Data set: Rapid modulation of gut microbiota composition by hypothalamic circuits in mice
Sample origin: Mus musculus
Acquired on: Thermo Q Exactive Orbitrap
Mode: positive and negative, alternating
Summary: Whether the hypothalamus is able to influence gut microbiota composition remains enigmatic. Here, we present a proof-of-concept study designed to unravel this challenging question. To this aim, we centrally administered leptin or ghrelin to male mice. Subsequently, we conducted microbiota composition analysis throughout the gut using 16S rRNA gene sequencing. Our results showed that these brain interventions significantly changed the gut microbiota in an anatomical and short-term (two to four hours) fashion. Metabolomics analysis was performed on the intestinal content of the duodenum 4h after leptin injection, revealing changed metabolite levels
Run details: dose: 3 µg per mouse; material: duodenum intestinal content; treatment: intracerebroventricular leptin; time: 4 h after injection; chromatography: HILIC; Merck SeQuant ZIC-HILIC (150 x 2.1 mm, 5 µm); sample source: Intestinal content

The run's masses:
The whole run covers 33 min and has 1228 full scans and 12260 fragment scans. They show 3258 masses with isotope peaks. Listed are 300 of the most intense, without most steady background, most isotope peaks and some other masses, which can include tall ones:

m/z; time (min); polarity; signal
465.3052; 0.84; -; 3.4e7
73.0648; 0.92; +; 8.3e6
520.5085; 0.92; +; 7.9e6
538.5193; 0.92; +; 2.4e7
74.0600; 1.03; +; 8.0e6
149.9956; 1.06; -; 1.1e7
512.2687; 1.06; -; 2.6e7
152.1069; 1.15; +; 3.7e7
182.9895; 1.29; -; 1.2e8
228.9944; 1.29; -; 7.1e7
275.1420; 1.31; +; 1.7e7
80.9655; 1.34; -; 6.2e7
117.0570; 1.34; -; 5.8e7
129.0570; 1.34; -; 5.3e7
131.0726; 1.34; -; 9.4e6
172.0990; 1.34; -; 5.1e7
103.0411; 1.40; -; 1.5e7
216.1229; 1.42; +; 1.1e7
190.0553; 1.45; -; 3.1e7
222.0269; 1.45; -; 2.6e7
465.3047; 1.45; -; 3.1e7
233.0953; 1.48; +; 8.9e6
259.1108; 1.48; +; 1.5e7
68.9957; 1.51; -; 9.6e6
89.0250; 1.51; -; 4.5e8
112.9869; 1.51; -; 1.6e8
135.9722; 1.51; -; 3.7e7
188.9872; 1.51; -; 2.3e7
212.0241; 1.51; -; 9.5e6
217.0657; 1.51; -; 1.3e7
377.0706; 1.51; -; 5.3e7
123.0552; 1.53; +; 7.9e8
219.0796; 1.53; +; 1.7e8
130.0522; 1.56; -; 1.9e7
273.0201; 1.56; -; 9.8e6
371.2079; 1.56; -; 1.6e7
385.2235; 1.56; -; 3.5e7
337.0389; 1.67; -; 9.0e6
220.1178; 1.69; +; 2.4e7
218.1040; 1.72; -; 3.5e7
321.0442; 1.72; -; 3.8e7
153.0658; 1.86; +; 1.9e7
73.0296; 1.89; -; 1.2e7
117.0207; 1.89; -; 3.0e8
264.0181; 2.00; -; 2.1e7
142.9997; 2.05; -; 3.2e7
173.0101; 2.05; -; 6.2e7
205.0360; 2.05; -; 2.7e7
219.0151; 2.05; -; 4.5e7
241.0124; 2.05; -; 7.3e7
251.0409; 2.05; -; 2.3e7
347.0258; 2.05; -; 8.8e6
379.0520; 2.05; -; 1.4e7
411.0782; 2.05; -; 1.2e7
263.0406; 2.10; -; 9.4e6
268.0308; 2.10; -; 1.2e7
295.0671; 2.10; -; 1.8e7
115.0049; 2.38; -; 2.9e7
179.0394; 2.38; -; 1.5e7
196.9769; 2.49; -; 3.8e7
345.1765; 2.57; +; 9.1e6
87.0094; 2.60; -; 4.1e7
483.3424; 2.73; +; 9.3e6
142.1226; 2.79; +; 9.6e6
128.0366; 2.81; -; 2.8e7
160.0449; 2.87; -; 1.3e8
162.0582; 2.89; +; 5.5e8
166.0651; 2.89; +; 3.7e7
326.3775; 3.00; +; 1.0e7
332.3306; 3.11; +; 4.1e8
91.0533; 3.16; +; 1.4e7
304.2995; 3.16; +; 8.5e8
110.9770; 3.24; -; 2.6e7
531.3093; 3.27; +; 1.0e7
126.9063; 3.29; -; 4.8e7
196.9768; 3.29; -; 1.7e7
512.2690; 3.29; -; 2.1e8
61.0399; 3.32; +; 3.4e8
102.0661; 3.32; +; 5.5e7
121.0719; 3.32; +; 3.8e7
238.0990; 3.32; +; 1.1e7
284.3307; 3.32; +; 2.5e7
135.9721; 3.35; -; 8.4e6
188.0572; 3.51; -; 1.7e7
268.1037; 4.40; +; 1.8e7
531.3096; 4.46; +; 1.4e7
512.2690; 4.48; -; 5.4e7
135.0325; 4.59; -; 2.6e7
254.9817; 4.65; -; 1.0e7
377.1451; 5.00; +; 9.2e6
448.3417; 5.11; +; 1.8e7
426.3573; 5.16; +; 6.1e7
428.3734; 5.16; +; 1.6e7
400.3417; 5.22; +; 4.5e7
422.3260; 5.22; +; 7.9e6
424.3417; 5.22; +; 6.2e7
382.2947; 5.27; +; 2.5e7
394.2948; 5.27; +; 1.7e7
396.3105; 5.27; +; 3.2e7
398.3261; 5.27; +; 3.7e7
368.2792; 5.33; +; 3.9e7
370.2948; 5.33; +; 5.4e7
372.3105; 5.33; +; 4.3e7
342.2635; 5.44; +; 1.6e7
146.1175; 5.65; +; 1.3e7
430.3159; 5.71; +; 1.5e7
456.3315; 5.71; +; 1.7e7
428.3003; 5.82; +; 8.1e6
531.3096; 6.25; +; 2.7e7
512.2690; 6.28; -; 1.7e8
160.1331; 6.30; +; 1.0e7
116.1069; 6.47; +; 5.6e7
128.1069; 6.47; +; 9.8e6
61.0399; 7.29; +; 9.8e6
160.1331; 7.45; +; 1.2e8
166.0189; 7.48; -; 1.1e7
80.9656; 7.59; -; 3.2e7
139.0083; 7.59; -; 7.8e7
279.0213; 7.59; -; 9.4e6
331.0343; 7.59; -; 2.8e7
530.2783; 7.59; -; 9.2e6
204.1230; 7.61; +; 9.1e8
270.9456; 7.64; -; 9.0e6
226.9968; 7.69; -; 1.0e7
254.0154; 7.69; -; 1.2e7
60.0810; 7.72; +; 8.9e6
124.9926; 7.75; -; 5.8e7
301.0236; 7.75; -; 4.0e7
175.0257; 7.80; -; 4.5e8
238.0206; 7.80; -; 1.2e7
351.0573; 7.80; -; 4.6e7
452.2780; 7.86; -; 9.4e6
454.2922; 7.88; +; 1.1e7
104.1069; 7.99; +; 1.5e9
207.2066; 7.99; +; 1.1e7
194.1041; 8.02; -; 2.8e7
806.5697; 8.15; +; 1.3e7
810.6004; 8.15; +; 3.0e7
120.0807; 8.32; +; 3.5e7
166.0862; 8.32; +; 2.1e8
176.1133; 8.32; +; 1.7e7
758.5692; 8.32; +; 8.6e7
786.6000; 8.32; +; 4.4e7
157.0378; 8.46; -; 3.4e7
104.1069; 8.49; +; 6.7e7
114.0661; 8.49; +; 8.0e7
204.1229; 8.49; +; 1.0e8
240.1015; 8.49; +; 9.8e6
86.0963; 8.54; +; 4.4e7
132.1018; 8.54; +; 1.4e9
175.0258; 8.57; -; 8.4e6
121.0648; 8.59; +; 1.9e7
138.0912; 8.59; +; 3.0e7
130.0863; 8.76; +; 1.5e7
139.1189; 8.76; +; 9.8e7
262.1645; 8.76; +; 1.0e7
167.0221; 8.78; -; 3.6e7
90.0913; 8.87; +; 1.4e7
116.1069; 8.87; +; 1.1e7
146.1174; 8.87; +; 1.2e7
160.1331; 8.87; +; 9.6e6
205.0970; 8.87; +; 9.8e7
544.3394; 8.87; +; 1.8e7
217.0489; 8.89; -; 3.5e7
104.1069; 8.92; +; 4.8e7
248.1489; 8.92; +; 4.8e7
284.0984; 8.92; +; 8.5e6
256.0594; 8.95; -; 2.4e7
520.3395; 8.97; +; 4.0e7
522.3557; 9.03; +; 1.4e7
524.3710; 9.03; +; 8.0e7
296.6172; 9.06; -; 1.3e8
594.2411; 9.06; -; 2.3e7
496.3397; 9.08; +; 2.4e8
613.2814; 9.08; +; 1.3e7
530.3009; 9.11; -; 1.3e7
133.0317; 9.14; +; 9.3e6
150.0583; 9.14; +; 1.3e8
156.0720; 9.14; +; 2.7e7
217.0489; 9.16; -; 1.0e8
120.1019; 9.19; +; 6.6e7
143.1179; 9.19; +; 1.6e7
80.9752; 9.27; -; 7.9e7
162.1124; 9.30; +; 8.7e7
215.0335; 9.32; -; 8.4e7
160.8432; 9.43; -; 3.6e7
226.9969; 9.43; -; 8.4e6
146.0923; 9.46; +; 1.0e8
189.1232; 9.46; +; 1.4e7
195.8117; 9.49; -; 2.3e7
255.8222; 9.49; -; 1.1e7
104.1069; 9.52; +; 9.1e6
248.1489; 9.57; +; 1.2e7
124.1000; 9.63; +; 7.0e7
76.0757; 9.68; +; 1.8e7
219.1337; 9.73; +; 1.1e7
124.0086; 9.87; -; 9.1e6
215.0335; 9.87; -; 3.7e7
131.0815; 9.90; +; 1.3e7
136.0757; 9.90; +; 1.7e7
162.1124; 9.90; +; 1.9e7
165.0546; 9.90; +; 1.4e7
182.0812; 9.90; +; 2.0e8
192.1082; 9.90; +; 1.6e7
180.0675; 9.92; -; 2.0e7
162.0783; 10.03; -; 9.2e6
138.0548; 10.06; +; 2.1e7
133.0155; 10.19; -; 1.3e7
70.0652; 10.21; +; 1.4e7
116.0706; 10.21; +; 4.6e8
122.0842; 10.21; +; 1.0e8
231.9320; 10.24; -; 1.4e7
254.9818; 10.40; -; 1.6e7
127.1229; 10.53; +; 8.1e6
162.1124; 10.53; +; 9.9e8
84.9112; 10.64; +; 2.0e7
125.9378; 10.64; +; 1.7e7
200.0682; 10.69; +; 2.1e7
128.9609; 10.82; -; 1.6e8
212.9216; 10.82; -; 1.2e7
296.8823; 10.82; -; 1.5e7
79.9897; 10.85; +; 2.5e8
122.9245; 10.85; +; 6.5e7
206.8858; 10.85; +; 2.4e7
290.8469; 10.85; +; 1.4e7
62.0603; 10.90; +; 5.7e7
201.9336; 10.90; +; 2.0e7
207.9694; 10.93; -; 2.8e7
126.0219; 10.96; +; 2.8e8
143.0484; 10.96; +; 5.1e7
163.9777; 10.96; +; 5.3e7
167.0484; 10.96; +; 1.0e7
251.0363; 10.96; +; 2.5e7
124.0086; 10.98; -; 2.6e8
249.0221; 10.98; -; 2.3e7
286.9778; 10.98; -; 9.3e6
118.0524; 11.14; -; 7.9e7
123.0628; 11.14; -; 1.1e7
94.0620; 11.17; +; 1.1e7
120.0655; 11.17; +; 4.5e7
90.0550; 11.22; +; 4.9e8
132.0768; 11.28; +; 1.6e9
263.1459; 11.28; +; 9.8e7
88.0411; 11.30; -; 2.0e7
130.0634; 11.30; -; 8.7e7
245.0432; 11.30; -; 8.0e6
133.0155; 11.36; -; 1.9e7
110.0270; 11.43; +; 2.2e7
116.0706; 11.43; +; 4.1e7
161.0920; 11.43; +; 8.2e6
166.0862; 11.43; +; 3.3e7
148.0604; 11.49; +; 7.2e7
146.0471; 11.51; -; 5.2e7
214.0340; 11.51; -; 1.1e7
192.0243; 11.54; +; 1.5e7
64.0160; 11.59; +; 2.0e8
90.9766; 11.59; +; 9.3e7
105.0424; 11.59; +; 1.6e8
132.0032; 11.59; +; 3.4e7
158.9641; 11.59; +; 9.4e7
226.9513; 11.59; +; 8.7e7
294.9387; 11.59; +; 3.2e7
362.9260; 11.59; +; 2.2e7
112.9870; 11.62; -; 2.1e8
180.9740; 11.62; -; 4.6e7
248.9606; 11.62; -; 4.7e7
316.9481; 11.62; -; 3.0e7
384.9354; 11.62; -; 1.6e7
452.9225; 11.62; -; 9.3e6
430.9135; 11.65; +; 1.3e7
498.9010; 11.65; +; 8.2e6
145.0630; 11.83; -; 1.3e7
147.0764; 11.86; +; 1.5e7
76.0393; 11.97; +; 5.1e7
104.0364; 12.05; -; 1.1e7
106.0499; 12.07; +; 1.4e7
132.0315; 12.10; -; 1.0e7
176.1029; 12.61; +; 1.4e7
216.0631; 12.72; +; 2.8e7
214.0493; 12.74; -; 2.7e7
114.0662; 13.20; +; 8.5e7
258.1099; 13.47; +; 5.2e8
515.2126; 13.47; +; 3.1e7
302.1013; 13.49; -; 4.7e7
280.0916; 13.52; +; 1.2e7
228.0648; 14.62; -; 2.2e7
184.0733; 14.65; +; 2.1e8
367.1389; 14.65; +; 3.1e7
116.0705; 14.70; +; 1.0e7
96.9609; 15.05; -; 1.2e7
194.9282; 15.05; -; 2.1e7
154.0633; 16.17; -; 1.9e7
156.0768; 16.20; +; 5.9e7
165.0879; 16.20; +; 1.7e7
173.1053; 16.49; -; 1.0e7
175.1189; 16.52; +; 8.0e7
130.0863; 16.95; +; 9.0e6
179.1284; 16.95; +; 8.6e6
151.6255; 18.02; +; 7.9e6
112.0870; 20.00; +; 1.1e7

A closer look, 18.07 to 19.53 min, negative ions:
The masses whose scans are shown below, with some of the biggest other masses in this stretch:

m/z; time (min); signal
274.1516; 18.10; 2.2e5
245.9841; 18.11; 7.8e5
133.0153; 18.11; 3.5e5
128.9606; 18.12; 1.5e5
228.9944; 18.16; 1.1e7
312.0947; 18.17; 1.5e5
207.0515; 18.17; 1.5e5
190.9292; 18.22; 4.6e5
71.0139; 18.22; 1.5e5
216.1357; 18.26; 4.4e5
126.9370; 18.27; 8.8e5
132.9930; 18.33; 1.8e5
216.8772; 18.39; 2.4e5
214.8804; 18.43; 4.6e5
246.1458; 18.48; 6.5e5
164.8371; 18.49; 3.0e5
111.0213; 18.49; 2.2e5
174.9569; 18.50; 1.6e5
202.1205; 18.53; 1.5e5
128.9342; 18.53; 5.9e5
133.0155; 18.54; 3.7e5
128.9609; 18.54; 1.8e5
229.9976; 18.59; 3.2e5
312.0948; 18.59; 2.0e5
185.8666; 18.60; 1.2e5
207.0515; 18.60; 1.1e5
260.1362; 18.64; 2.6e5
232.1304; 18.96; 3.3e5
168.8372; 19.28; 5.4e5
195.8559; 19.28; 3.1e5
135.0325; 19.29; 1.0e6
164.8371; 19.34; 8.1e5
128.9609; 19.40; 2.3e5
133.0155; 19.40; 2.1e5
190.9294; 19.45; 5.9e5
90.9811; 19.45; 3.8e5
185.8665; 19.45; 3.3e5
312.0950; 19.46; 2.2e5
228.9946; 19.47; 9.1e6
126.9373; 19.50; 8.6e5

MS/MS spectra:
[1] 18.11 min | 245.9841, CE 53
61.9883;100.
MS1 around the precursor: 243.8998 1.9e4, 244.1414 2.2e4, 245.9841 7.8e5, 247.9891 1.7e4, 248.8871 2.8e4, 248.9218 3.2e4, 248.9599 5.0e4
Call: Formula candidates: C4H9NO7PS- 0.15. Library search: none.

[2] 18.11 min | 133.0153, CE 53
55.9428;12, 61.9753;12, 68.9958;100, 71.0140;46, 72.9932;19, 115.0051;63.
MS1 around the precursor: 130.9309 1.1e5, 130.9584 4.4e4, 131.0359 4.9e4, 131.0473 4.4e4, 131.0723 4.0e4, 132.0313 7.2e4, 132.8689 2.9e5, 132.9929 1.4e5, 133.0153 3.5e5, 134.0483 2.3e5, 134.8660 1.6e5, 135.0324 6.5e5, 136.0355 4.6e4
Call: Ion formula probably C5HN4O-. A better scan would help confirm this. Much of the strong signal is not assigned to this ion. The spectrum may be mixed.

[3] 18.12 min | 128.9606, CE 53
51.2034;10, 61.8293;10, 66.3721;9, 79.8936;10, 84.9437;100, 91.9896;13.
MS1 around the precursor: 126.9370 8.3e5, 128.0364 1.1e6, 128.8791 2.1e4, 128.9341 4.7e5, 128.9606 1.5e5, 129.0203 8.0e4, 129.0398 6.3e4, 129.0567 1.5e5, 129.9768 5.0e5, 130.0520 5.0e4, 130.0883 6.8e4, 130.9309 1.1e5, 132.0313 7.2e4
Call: Likely inorganic or metal-containing ion. A better scan would help confirm this. The spectrum may be mixed.

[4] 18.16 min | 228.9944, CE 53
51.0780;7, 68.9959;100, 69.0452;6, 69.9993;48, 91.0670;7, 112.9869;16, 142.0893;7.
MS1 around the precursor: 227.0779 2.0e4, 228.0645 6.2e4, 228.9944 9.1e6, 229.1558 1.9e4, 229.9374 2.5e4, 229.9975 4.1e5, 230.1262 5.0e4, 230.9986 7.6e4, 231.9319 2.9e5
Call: Ion formula probably C4H3F6O4-. A better scan would help confirm this.
Peak assignments: 68.9959: CF3-

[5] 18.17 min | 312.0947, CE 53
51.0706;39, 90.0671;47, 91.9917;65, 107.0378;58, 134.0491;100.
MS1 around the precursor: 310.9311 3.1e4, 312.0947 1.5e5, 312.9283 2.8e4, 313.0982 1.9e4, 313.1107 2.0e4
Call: Tentatively Adenosine, Nc1ncnc2c1ncn2C1OC(CO)C(O)C1O or a related isomer (C10H13N5O4, [M+HCOO]-). Class: Purine nucleosides.
Peak assignments: 107.0378: C6H5NO-• | 134.0491: C7H6N2O-•
Structure candidates for C10H13N5O4 [M+HCOO]-, most likely first: Adenosine, Nc1ncnc2c1ncn2C1OC(CO)C(O)C1O (0.25) | 4-(6-aminopurin-9-yl)-2-(hydroxymethyl)oxolane-3,4-diol, Nc1ncnc2c1ncn2C1(O)COC(CO)C1O (0.05) | 2-(6-aminopurin-7-yl)-5-(hydroxymethyl)oxolane-3,4-diol, Nc1ncnc2ncn(C3OC(CO)C(O)C3O)c12 (0.05) | 2-(hydroxymethyl)-5-(2-imino-1H-purin-9-yl)oxolane-3,4-diol, N=c1nc2c(c[nH]1)ncn2C1OC(CO)C(O)C1O (0.04) | 2-(6-aminopurin-9-yl)oxane-3,4,5-triol, Nc1ncnc2c1ncn2C1OCC(O)C(O)C1O (0.04) | none of these (0.57)

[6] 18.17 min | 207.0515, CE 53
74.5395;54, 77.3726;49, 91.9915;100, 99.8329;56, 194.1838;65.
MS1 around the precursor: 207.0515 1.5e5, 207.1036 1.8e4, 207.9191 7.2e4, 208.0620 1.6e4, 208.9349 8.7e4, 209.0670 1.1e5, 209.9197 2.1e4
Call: Ion formula probably C7H11O7-. A better scan would help confirm this. Much of the strong signal is not assigned to this ion.

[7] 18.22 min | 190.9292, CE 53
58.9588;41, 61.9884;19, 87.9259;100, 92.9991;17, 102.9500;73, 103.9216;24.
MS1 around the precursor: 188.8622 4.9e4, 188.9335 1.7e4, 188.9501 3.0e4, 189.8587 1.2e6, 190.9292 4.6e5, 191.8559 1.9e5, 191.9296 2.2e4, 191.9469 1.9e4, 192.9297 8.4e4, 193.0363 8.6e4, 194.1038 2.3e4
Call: Likely inorganic or metal-containing ion.

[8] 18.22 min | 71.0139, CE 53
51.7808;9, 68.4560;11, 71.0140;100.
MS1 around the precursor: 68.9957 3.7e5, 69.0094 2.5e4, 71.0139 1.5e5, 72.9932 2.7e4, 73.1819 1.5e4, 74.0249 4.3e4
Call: Composition C3H3O2-; not identified further. A better scan would help confirm this.

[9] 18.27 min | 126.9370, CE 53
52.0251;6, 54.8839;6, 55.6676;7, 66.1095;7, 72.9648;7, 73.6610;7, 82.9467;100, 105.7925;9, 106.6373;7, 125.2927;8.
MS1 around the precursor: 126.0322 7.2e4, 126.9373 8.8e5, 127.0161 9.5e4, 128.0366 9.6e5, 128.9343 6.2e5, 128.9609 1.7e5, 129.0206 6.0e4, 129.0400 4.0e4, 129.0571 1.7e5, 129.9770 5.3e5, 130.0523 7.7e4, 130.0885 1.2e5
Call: Likely inorganic or metal-containing ion. A better scan would help confirm this.

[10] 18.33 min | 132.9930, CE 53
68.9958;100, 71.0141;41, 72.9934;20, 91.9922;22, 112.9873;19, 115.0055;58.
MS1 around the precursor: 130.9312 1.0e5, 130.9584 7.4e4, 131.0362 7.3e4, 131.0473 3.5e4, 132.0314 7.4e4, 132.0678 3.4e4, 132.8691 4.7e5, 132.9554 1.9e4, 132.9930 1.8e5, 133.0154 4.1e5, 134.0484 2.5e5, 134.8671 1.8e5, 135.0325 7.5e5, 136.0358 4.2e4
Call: By mass alone: 71.0141 C3H3O2-. Formula: undetermined. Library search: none. The spectrum may be mixed.

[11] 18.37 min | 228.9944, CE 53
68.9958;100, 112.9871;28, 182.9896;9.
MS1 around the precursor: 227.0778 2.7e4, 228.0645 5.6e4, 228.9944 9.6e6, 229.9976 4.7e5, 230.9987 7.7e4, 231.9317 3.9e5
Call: Ion formula probably C4H3F6O4-.
Peak assignments: 68.9958: CF3- | 182.9896: C3HF6O2-

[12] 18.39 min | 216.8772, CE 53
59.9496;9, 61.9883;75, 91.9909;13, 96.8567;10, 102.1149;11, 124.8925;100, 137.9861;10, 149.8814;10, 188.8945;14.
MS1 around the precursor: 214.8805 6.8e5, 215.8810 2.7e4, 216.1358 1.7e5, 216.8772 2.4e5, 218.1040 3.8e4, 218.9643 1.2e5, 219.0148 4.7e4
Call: Likely inorganic or metal-containing ion.

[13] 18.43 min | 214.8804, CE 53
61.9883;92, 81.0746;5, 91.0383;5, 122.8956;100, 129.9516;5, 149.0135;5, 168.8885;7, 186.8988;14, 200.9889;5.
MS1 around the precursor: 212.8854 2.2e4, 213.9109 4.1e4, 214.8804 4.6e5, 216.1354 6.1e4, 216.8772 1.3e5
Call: Likely inorganic or metal-containing ion.

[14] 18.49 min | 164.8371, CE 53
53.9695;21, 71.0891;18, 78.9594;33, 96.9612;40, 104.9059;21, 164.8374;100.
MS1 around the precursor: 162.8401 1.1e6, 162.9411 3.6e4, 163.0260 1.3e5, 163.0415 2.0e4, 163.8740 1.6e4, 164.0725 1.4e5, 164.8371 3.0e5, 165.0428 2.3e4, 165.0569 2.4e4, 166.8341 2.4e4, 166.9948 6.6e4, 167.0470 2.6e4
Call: Likely inorganic or metal-containing ion.

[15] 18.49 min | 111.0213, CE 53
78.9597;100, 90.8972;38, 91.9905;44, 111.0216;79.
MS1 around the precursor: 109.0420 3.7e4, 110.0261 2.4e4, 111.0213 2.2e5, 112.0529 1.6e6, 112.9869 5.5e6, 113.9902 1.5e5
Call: Likely inorganic or metal-containing ion.

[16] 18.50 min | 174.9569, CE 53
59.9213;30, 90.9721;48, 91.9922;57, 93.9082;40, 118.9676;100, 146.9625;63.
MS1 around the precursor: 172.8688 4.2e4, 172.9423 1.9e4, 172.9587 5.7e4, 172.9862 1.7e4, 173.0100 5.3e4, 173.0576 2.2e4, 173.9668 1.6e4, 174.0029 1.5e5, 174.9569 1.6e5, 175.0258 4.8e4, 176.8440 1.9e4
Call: Likely inorganic or metal-containing ion. A better scan would help confirm this.

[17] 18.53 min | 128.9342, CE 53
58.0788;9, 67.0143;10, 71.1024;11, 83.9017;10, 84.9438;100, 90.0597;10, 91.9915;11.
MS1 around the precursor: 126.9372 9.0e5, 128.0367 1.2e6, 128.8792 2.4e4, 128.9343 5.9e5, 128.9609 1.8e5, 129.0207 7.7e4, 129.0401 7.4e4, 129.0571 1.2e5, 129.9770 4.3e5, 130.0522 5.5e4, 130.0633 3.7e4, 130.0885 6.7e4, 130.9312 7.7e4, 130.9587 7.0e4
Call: Likely inorganic or metal-containing ion. A better scan would help confirm this.

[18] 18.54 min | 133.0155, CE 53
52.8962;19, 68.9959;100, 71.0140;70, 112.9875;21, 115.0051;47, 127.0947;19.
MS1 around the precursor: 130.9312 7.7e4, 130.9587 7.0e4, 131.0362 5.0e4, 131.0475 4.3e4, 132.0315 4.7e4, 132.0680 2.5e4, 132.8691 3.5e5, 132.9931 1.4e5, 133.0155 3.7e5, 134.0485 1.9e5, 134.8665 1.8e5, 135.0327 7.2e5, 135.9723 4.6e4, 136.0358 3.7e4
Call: Ion formula probably C5HN4O-. A better scan would help confirm this. The spectrum may be mixed.

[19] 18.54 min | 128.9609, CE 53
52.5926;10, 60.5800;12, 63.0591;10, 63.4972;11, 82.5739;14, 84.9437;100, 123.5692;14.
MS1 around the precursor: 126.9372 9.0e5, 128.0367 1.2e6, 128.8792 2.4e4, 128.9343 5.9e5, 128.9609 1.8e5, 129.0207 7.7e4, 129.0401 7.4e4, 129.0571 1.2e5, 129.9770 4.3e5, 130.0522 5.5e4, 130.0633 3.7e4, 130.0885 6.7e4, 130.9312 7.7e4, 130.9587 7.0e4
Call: Likely inorganic or metal-containing ion. A better scan would help confirm this. The spectrum may be mixed.

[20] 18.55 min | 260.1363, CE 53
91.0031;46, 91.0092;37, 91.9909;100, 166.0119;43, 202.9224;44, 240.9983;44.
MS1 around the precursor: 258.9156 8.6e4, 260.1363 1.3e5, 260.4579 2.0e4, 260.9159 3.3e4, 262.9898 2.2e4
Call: Ion formula probably C9H18N5O4-. A better scan would help confirm this. Much of the strong signal is not assigned to this ion.

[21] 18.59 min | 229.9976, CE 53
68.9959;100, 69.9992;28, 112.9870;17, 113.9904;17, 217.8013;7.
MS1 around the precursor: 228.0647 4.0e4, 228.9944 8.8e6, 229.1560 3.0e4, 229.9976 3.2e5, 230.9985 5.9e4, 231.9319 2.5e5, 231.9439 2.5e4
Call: Ion formula probably C4H3F6O4-. The selected precursor is its M+1 isotope peak.

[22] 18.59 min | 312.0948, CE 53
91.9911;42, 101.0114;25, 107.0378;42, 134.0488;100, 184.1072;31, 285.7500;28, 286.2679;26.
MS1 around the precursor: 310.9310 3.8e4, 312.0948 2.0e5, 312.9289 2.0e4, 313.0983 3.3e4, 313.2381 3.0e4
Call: [M+HCOO]- of C10H13N5O4; best candidate, uncertain: Adenosine, Nc1ncnc2c1ncn2C1OC(CO)C(O)C1O.
Peak assignments: 107.0378: C6H5NO-• | 134.0488: C7H6N2O-•
Structure candidates for C10H13N5O4 [M+HCOO]-, most likely first: Adenosine, Nc1ncnc2c1ncn2C1OC(CO)C(O)C1O (0.65) | none of these (0.35)

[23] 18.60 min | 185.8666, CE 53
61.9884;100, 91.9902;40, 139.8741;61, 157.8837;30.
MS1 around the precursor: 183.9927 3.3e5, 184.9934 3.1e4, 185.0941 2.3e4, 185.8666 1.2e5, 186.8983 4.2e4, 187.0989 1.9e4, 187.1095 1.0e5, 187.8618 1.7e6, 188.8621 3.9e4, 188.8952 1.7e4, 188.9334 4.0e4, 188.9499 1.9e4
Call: Likely inorganic or metal-containing ion. A better scan would help confirm this.

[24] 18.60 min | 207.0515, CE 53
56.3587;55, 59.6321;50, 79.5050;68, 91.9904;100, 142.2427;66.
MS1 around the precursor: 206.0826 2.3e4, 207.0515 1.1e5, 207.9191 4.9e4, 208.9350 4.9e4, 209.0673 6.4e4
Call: Ion formula probably C7H11O7-. A better scan would help confirm this. Much of the strong signal is not assigned to this ion.

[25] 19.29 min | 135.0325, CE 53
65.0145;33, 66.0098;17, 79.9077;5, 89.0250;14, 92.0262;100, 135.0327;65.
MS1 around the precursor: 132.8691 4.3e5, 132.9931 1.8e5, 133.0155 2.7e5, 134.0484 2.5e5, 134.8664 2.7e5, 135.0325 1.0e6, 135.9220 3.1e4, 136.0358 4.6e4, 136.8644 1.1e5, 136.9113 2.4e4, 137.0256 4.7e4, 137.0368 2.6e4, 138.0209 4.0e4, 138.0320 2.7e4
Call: Neutral losses: HNCO to 92.0262. Formula: undetermined. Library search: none.

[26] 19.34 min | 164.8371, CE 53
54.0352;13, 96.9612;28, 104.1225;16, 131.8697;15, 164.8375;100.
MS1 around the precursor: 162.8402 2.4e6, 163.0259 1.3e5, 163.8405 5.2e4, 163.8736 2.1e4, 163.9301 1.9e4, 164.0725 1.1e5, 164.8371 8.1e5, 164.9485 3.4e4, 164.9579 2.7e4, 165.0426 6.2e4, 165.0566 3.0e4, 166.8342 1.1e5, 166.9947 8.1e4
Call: Likely inorganic or metal-containing ion. A better scan would help confirm this.

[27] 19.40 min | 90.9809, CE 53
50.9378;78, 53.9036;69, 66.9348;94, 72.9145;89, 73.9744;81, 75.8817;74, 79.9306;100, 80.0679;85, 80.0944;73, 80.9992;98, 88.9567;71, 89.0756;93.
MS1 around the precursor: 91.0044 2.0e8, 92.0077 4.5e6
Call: Likely inorganic or metal-containing ion. The spectrum may be mixed.

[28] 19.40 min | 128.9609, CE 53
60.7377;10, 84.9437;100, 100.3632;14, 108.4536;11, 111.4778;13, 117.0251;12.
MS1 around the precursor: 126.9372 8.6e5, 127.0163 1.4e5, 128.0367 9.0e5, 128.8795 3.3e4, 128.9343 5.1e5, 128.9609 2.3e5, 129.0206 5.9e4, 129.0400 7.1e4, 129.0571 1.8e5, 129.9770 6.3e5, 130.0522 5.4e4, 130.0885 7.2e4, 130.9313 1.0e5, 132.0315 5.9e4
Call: Likely inorganic or metal-containing ion. A better scan would help confirm this. The spectrum may be mixed.

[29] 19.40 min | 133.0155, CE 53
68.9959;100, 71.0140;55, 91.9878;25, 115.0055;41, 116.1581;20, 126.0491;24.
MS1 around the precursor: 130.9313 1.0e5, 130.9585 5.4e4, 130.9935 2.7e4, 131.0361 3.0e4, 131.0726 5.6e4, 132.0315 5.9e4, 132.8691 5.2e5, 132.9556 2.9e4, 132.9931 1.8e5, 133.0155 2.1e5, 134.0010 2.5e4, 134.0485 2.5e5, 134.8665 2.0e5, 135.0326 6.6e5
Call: Neutral losses: H2O to 115.0055. By mass alone: 71.0140 C3H3O2-. Formula: undetermined. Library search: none. The spectrum may be mixed.

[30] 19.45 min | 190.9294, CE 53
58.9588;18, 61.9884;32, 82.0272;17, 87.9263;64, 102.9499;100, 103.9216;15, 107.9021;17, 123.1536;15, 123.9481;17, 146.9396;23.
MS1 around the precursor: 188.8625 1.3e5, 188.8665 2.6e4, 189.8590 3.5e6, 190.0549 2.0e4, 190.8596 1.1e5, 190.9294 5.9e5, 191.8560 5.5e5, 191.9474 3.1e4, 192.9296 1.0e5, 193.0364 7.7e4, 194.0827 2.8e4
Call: Likely inorganic or metal-containing ion.

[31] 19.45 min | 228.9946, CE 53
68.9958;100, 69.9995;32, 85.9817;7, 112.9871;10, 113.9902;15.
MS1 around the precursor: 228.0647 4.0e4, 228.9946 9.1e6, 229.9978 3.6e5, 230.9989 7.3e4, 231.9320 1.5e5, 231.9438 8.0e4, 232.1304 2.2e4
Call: Ion formula probably C4H3F6O4-. A better scan would help confirm this.
Peak assignments: 68.9958: CF3-

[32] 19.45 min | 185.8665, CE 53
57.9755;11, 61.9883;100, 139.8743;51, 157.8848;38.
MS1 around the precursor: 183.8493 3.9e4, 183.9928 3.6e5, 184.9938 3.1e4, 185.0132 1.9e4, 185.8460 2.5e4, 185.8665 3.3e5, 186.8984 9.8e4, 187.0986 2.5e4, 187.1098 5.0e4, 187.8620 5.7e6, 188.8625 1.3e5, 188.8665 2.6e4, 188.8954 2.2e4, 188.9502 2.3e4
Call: Likely inorganic or metal-containing ion. A better scan would help confirm this.

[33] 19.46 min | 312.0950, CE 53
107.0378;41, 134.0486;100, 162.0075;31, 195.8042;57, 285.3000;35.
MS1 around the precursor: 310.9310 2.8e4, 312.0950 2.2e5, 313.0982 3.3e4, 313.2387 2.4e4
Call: Ion formula probably C11H14N5O6-.
Peak assignments: 107.0378: C6H5NO-• | 134.0486: C7H6N2O-•

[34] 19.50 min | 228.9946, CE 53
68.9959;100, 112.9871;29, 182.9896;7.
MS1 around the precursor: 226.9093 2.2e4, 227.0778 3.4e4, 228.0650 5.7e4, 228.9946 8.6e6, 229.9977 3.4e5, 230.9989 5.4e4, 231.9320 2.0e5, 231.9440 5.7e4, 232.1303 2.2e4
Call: Ion formula probably C4H3F6O4-.
Peak assignments: 68.9959: CF3- | 182.9896: C3HF6O2-

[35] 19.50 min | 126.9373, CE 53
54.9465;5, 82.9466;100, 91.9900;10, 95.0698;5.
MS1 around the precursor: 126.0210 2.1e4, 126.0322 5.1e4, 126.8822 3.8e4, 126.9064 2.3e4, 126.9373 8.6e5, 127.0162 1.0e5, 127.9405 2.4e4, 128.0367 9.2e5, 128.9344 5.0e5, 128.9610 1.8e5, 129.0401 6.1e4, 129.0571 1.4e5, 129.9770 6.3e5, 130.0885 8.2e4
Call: Likely inorganic or metal-containing ion.

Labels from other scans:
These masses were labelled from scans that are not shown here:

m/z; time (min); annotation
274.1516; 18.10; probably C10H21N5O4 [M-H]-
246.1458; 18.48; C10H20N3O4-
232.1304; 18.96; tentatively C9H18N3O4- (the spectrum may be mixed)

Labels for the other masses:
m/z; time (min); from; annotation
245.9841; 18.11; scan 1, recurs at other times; unknown (perhaps background, or a peak's tail)
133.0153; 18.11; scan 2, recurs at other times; tentatively C5HN4O- (the spectrum may be mixed) (perhaps background, or a peak's tail)
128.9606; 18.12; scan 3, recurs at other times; probably an inorganic or metal-containing ion (perhaps background, or a peak's tail)
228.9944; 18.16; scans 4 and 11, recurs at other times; tentatively C4H3F6O4- (perhaps background, or a peak's tail)
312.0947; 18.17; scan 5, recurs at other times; tentatively Adenosine or an isomer, C10H13N5O4 [M+HCOO]- (perhaps background, or a peak's tail)
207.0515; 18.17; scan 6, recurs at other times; tentatively C7H11O7- (the spectrum may be mixed) (perhaps background, or a peak's tail)
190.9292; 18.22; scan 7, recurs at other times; probably an inorganic or metal-containing ion (perhaps background, or a peak's tail)
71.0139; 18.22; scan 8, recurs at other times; probably C3H3O2- (perhaps background, or a peak's tail)
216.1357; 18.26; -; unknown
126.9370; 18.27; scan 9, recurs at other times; probably an inorganic or metal-containing ion (perhaps background, or a peak's tail)
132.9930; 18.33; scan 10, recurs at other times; unknown (perhaps background, or a peak's tail)
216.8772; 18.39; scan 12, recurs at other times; probably an inorganic or metal-containing ion (perhaps background, or a peak's tail)
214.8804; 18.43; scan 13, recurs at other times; probably an inorganic or metal-containing ion (perhaps background, or a peak's tail)
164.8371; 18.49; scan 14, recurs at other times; probably an inorganic or metal-containing ion (perhaps background, or a peak's tail)
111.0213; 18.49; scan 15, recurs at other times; probably an inorganic or metal-containing ion (perhaps background, or a peak's tail)
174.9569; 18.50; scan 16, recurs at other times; probably an inorganic or metal-containing ion (perhaps background, or a peak's tail)
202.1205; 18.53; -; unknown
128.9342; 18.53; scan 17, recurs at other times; probably an inorganic or metal-containing ion (perhaps background, or a peak's tail)
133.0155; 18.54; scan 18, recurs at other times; tentatively C5HN4O- (the spectrum may be mixed) (perhaps background, or a peak's tail)
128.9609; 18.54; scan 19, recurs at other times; probably an inorganic or metal-containing ion (perhaps background, or a peak's tail)
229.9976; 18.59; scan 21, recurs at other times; perhaps an isotope peak of C4H3F6O4- (perhaps background, or a peak's tail)
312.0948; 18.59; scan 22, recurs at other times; tentatively Adenosine, C10H13N5O4 [M+HCOO]- (perhaps background, or a peak's tail)
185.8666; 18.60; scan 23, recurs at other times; probably an inorganic or metal-containing ion (perhaps background, or a peak's tail)
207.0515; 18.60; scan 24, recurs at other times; tentatively C7H11O7- (the spectrum may be mixed) (perhaps background, or a peak's tail)
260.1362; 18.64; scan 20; tentatively C9H18N5O4- (the spectrum may be mixed)
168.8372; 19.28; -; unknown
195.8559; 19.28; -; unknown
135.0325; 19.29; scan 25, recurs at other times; unknown (perhaps background, or a peak's tail)
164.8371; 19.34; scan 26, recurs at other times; probably an inorganic or metal-containing ion (perhaps background, or a peak's tail)
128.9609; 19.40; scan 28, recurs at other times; probably an inorganic or metal-containing ion (perhaps background, or a peak's tail)
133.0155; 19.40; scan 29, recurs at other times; unknown (perhaps background, or a peak's tail)
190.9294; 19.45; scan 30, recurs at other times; probably an inorganic or metal-containing ion (perhaps background, or a peak's tail)
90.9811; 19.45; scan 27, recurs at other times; probably an inorganic or metal-containing ion (perhaps background, or a peak's tail)
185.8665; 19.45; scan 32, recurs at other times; probably an inorganic or metal-containing ion (perhaps background, or a peak's tail)
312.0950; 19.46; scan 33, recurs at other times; tentatively C11H14N5O6- (perhaps background, or a peak's tail)
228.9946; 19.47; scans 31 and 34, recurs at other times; tentatively C4H3F6O4- (perhaps background, or a peak's tail)
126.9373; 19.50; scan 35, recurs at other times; probably an inorganic or metal-containing ion (perhaps background, or a peak's tail)